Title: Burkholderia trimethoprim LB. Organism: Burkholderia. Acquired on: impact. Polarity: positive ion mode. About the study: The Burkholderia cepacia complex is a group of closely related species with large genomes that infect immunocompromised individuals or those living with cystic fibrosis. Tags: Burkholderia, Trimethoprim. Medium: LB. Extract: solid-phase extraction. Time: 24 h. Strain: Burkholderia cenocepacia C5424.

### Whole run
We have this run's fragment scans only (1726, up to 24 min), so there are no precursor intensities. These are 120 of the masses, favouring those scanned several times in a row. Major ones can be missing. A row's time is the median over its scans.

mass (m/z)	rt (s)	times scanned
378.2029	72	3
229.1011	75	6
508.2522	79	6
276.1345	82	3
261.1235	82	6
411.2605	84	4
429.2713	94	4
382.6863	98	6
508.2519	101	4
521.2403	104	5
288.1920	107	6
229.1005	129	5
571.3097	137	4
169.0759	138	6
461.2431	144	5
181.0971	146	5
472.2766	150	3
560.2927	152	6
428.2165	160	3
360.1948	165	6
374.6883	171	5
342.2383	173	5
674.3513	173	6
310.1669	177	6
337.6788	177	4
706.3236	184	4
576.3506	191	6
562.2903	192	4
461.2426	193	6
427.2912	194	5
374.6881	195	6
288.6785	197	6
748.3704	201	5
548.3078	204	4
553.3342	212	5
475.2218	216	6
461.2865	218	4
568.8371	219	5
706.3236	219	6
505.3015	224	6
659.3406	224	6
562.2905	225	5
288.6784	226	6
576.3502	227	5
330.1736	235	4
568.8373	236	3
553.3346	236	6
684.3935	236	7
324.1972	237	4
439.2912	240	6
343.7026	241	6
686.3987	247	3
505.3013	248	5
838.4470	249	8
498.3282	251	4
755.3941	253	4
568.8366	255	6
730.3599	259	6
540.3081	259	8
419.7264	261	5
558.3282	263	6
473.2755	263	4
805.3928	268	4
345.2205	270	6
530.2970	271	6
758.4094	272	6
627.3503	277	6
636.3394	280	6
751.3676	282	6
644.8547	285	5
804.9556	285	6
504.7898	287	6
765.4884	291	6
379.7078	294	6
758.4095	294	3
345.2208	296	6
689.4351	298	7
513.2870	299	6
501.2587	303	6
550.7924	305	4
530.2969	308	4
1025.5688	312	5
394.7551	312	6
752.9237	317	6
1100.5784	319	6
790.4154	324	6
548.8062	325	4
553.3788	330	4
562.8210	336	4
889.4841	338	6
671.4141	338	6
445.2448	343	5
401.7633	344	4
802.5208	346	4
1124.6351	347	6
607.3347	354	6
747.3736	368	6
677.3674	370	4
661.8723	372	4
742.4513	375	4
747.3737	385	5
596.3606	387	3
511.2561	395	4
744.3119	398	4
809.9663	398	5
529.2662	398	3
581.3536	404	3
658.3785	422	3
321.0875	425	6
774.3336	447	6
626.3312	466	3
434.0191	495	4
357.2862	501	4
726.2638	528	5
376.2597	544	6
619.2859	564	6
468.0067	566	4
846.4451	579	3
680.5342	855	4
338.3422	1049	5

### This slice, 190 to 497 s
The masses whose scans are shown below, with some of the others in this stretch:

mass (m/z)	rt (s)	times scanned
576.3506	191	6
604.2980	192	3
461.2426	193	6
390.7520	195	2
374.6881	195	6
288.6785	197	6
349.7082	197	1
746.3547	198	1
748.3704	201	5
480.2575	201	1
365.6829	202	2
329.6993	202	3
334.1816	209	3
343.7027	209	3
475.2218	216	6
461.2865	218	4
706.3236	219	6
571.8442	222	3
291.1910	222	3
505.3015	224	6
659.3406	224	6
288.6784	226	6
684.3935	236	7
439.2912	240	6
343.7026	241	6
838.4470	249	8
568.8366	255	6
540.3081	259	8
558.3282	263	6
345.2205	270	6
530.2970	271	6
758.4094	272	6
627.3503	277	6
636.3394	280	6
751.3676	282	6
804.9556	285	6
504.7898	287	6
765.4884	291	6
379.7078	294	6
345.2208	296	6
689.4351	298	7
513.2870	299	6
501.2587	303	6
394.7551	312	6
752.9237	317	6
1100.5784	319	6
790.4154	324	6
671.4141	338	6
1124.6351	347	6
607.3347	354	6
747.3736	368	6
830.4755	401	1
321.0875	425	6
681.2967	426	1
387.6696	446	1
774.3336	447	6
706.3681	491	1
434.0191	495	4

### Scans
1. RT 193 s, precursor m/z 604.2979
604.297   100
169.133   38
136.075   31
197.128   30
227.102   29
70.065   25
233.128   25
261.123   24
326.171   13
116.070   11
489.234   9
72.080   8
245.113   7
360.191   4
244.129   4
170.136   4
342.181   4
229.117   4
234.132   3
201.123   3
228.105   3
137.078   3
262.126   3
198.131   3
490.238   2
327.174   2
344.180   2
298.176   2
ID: Likely beta-casochemotide-1, CC(C)C(NC(=O)C1CCCN1C(=O)C(N)Cc1ccc(O)cc1)C(=O)NC(CCC(=O)O)C(=O)N1CCCC1C(=O)O or a close isomer (C29H41N5O9, [M+H]+). Class: Polypeptides.
Fragment ions: 70.065 C4H8N+; 72.080 C4H10N+; 116.070 C5H10NO2+; 136.075 C8H10NO+; 169.133 C9H17N2O+; 197.128 C10H17N2O2+; 201.123 C9H17N2O3+; 227.102 C10H15N2O4+; 229.117 C10H17N2O4+; 233.128 C13H17N2O2+; 244.129 C10H18N3O4+; 245.113 C10H17N2O5+; 261.123 C14H17N2O3+; 298.176 C14H24N3O4+; 326.171 C15H24N3O5+; 342.181 C19H24N3O3+; 344.180 C15H26N3O6+; 360.191 C19H26N3O4+; 489.234 C24H33N4O7+; 604.297 C29H42N5O9+ precursor

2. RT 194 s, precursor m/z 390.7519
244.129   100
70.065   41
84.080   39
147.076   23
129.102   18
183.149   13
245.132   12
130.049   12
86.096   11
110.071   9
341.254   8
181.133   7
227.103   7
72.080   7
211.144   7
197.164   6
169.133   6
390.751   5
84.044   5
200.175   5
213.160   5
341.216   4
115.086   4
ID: Small ions: 147.076 C5H11N2O3+, 130.049 C5H8NO3+, 129.102 C6H13N2O+, 86.096 C5H12N+, 84.080 C5H10N+, 72.080 C4H10N+, 70.065 C4H8N+. Possible markers: 84.080 (lysine or pipecolate immonium), 70.065 (proline immonium). Formula: undetermined. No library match.

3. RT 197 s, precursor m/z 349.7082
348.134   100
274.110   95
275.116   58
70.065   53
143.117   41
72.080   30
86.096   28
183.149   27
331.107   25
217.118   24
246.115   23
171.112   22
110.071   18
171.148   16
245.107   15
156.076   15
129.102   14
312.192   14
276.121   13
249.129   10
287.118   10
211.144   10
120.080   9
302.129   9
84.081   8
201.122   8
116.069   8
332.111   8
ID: Small ions: 129.102 C6H13N2O+, 120.080 C8H10N+, 86.096 C5H12N+, 84.081 C5H10N+, 72.080 C4H10N+, 70.065 C4H8N+. Possible markers: 86.096 (leucine or isoleucine immonium), 70.065 (proline immonium). Formula: undetermined. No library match.

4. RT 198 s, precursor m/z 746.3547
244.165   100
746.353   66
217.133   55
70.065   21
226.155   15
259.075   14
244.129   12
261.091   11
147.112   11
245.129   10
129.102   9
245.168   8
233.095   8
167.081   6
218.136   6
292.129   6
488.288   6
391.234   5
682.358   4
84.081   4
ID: Likely formula C35H51N7O9S ([M+H]+, ion C35H52N7O9S+).
Fragment ions: 70.065 C4H8N+; 84.081 C5H10N+; 129.102 C6H13N2O+; 147.112 C6H15N2O2+; 167.081 C8H11N2O2+; 217.133 C13H17N2O+; 226.155 C11H20N3O2+; 244.165 C11H22N3O3+; 245.129 C14H17N2O2+; 746.353 C35H52N7O9S+ precursor
Ranked candidates for C35H51N7O9S [M+H]+: CS(=O)CCC(NC(=O)C1CCC(=O)N1)C(=O)N1CCCC1C(=O)NC(Cc1ccccc1)C(=O)N1CCCC1C(=O)NC(CCCCN)C(=O)O (in silico) 20%; something else 80%

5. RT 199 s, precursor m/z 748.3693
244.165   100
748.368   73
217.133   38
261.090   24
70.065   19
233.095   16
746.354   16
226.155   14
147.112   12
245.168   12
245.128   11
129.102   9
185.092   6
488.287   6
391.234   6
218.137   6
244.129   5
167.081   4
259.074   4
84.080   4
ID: Likely CSCCC(NC(=O)C(N)CCC(=O)O)C(=O)N1CCCC1C(=O)NC(Cc1ccccc1)C(=O)N1CCCC1C(=O)NC(CCCCN)C(=O)O or a close isomer (C35H53N7O9S, [M+H]+).
Fragment ions: 70.065 C4H8N+; 84.080 C5H10N+; 129.102 C6H13N2O+; 147.112 C6H15N2O2+; 167.081 C8H11N2O2+; 185.092 C8H13N2O3+; 217.133 C13H17N2O+; 226.155 C11H20N3O2+; 244.165 C11H22N3O3+; 245.128 C14H17N2O2+; 748.368 C35H54N7O9S+ precursor

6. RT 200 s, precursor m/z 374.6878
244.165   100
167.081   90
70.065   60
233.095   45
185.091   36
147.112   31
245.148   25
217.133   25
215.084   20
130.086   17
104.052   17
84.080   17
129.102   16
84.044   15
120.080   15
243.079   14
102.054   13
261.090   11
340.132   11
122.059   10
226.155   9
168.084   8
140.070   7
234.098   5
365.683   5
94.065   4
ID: Small ions: 147.112 C6H15N2O2+, 120.080 C8H10N+, 102.054 C4H8NO2+, 84.080 C5H10N+, 84.044 C4H6NO+, 70.065 C4H8N+. Possible markers: 84.080 (lysine or pipecolate immonium), 84.044 (glutamate or glutamine fragment), 70.065 (proline immonium). Formula: undetermined. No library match.

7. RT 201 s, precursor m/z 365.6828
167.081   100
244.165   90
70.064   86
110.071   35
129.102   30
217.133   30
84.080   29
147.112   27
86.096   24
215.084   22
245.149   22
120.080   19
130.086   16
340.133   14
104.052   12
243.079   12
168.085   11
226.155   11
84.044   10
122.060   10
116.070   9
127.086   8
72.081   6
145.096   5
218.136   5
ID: Small ions: 147.112 C6H15N2O2+, 130.086 C6H12NO2+, 120.080 C8H10N+, 116.070 C5H10NO2+, 86.096 C5H12N+, 84.080 C5H10N+, 84.044 C4H6NO+, 72.081 C4H10N+, 70.064 C4H8N+. Possible markers: 120.080 (phenylalanine immonium), 86.096 (leucine or isoleucine immonium), 84.080 (lysine or pipecolate immonium). Formula: undetermined. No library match.

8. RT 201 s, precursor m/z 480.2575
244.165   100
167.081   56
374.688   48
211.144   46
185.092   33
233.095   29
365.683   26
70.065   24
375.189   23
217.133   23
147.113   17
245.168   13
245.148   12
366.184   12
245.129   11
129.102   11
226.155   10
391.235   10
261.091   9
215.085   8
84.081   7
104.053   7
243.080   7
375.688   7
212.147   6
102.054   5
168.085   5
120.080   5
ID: Small ions: 147.113 C6H15N2O2+, 102.054 C4H8NO2+, 84.081 C5H10N+, 70.065 C4H8N+. Possible markers: 70.065 (proline immonium). Formula: undetermined. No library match.

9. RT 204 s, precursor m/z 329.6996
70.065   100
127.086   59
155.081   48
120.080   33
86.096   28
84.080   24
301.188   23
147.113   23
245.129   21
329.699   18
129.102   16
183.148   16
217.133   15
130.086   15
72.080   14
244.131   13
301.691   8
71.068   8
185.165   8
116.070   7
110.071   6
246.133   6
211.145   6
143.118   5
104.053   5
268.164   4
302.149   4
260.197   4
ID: Small ions: 129.102 C6H13N2O+, 120.080 C8H10N+, 116.070 C5H10NO2+, 86.096 C5H12N+, 84.080 C5H10N+, 72.080 C4H10N+, 70.065 C4H8N+. Possible markers: 120.080 (phenylalanine immonium), 86.096 (leucine or isoleucine immonium), 84.080 (lysine or pipecolate immonium). Formula: undetermined. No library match.

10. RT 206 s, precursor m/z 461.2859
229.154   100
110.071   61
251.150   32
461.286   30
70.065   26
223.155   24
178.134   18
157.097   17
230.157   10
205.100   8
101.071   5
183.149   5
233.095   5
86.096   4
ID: Ion formula probably C23H37N6O4+. This ion alone may not settle the call.
Fragment ions: 70.065 C4H8N+; 86.096 C5H12N+; 101.071 C4H9N2O+; 110.071 C5H8N3+; 157.097 C7H13N2O2+; 178.134 C10H16N3+; 205.100 C16H13+; 223.155 C11H19N4O+; 233.095 C17H13O+; 251.150 C12H19N4O2+; 461.286 C23H37N6O4+ precursor

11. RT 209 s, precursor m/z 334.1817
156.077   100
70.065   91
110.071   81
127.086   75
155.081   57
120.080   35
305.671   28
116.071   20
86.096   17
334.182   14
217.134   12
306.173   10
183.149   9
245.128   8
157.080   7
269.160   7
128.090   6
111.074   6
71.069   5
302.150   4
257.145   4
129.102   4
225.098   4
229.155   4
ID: Small ions: 120.080 C8H10N+, 116.071 C5H10NO2+, 86.096 C5H12N+, 70.065 C4H8N+. Possible markers: 120.080 (phenylalanine immonium), 86.096 (leucine or isoleucine immonium), 70.065 (proline immonium). Formula: undetermined. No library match.

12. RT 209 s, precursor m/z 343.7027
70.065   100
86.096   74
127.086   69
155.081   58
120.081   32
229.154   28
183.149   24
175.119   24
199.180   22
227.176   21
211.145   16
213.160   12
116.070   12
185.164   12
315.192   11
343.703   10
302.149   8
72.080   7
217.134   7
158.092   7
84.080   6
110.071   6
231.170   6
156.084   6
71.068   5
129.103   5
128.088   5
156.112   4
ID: Small ions: 120.081 C8H10N+, 116.070 C5H10NO2+, 110.071 C5H8N3+, 86.096 C5H12N+, 84.080 C5H10N+, 72.080 C4H10N+, 70.065 C4H8N+. Possible markers: 120.081 (phenylalanine immonium), 86.096 (leucine or isoleucine immonium), 70.065 (proline immonium). Formula: undetermined. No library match.

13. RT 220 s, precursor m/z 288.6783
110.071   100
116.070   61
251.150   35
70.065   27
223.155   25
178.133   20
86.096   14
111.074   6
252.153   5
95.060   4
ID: Small ions: 86.096 C5H12N+, 70.065 C4H8N+. Possible markers: 70.065 (proline immonium). Formula: undetermined. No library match.

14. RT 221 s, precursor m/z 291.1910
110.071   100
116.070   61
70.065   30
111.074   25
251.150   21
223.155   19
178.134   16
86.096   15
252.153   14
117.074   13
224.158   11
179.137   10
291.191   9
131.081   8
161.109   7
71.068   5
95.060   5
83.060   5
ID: Ion formula probably C13H27N2O5+. Some main peaks are unassigned, so the spectrum may be mixed.

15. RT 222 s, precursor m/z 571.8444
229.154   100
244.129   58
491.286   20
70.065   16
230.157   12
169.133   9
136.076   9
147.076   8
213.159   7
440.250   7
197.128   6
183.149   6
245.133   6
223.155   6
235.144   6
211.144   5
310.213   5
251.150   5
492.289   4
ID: Small ions: 147.076 C5H11N2O3+, 136.076 C8H10NO+, 70.065 C4H8N+. Possible markers: 70.065 (proline immonium). Formula: undetermined. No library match.

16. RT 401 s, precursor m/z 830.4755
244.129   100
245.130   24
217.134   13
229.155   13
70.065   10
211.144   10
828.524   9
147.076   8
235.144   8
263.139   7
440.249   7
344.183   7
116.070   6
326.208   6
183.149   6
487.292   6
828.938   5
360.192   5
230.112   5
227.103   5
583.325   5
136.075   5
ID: Small ions: 147.076 C5H11N2O3+, 116.070 C5H10NO2+, 70.065 C4H8N+. Formula: undetermined. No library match.

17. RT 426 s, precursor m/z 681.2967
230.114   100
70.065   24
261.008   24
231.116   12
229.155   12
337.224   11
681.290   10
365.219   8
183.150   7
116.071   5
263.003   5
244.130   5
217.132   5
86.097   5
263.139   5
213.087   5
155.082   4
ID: Small ions: 116.071 C5H10NO2+, 86.097 C5H12N+, 70.065 C4H8N+. Possible markers: 70.065 (proline immonium). Formula: undetermined. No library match.

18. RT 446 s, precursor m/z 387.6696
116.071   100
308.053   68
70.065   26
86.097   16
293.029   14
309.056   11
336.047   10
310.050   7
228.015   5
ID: Small ions: 116.071 C5H10NO2+, 86.097 C5H12N+, 70.065 C4H8N+. Possible markers: 86.097 (leucine or isoleucine immonium), 70.065 (proline immonium). Formula: undetermined. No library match.

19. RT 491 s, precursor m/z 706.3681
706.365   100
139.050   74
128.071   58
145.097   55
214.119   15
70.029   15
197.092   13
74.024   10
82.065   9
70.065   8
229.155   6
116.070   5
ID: Small ions: 145.097 C6H13N2O2+, 128.071 C6H10NO2+, 116.070 C5H10NO2+, 82.065 C5H8N+, 74.024 C2H4NO2+, 70.065 C4H8N+, 70.029 C3H4NO+. Formula: undetermined. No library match.

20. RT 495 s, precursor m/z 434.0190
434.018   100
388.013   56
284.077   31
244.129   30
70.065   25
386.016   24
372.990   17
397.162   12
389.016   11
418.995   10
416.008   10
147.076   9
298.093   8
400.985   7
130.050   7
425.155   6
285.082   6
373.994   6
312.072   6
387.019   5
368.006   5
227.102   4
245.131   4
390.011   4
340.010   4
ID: Neutral losses: H2O to 416.008, CH2O2 to 388.013, CH4S to 386.016. Small ions: 130.050 C5H8NO3+, 70.065 C4H8N+. Possible markers: 70.065 (proline immonium). Formula: undetermined. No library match.

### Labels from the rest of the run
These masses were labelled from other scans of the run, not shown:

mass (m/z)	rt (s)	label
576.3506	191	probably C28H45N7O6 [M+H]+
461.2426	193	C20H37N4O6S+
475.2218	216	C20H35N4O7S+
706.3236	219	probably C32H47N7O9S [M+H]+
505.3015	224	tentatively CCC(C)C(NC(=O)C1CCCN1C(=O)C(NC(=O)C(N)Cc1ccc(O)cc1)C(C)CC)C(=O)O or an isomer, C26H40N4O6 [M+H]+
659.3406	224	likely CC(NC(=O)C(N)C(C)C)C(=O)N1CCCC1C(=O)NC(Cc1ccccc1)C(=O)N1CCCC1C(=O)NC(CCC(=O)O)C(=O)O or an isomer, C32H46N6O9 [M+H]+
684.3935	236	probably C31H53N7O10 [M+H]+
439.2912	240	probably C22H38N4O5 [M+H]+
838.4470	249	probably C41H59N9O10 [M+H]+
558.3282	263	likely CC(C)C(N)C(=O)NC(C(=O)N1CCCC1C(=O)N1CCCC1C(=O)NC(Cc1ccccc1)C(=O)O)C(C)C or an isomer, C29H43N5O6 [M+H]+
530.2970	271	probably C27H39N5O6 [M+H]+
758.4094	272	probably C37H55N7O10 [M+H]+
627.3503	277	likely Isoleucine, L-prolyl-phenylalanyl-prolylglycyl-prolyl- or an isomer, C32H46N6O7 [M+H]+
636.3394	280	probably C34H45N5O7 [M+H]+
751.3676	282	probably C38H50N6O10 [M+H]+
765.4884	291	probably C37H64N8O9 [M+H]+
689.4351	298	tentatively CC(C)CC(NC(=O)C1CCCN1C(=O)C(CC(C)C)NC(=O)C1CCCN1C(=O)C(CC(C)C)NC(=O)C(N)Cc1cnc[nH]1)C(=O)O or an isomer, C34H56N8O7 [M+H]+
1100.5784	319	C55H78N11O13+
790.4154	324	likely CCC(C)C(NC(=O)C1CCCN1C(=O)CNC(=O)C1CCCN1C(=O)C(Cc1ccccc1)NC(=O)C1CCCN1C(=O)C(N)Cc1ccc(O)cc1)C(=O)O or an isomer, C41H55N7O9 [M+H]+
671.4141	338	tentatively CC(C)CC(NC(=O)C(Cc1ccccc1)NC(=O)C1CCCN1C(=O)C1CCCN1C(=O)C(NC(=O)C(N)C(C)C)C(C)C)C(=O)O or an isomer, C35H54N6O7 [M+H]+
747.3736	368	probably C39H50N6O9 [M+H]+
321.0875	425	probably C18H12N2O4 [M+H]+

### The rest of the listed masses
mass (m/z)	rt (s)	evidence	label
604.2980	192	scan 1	likely beta-casochemotide-1 or an isomer, C29H41N5O9 [M+H]+
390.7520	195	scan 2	unknown
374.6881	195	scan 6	unknown
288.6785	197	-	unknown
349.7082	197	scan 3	unknown
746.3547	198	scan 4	probably C35H51N7O9S [M+H]+
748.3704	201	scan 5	likely CSCCC(NC(=O)C(N)CCC(=O)O)C(=O)N1CCCC1C(=O)NC(Cc1ccccc1)C(=O)N1CCCC1C(=O)NC(CCCCN)C(=O)O or an isomer, C35H53N7O9S [M+H]+
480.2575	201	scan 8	unknown
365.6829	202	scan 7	unknown
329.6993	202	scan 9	unknown
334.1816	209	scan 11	unknown
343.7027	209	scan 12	unknown
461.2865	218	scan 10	tentatively C23H37N6O4+
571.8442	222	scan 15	unknown
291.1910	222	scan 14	tentatively C13H27N2O5+ (the spectrum may be mixed)
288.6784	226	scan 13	unknown
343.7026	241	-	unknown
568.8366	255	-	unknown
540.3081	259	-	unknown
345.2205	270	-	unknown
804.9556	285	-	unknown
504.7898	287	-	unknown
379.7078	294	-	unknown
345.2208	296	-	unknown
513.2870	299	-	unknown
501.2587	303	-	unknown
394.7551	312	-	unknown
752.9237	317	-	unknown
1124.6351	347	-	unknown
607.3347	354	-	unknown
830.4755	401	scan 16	unknown
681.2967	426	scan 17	unknown
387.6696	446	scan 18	unknown
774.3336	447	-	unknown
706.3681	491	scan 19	unknown
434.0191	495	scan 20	unknown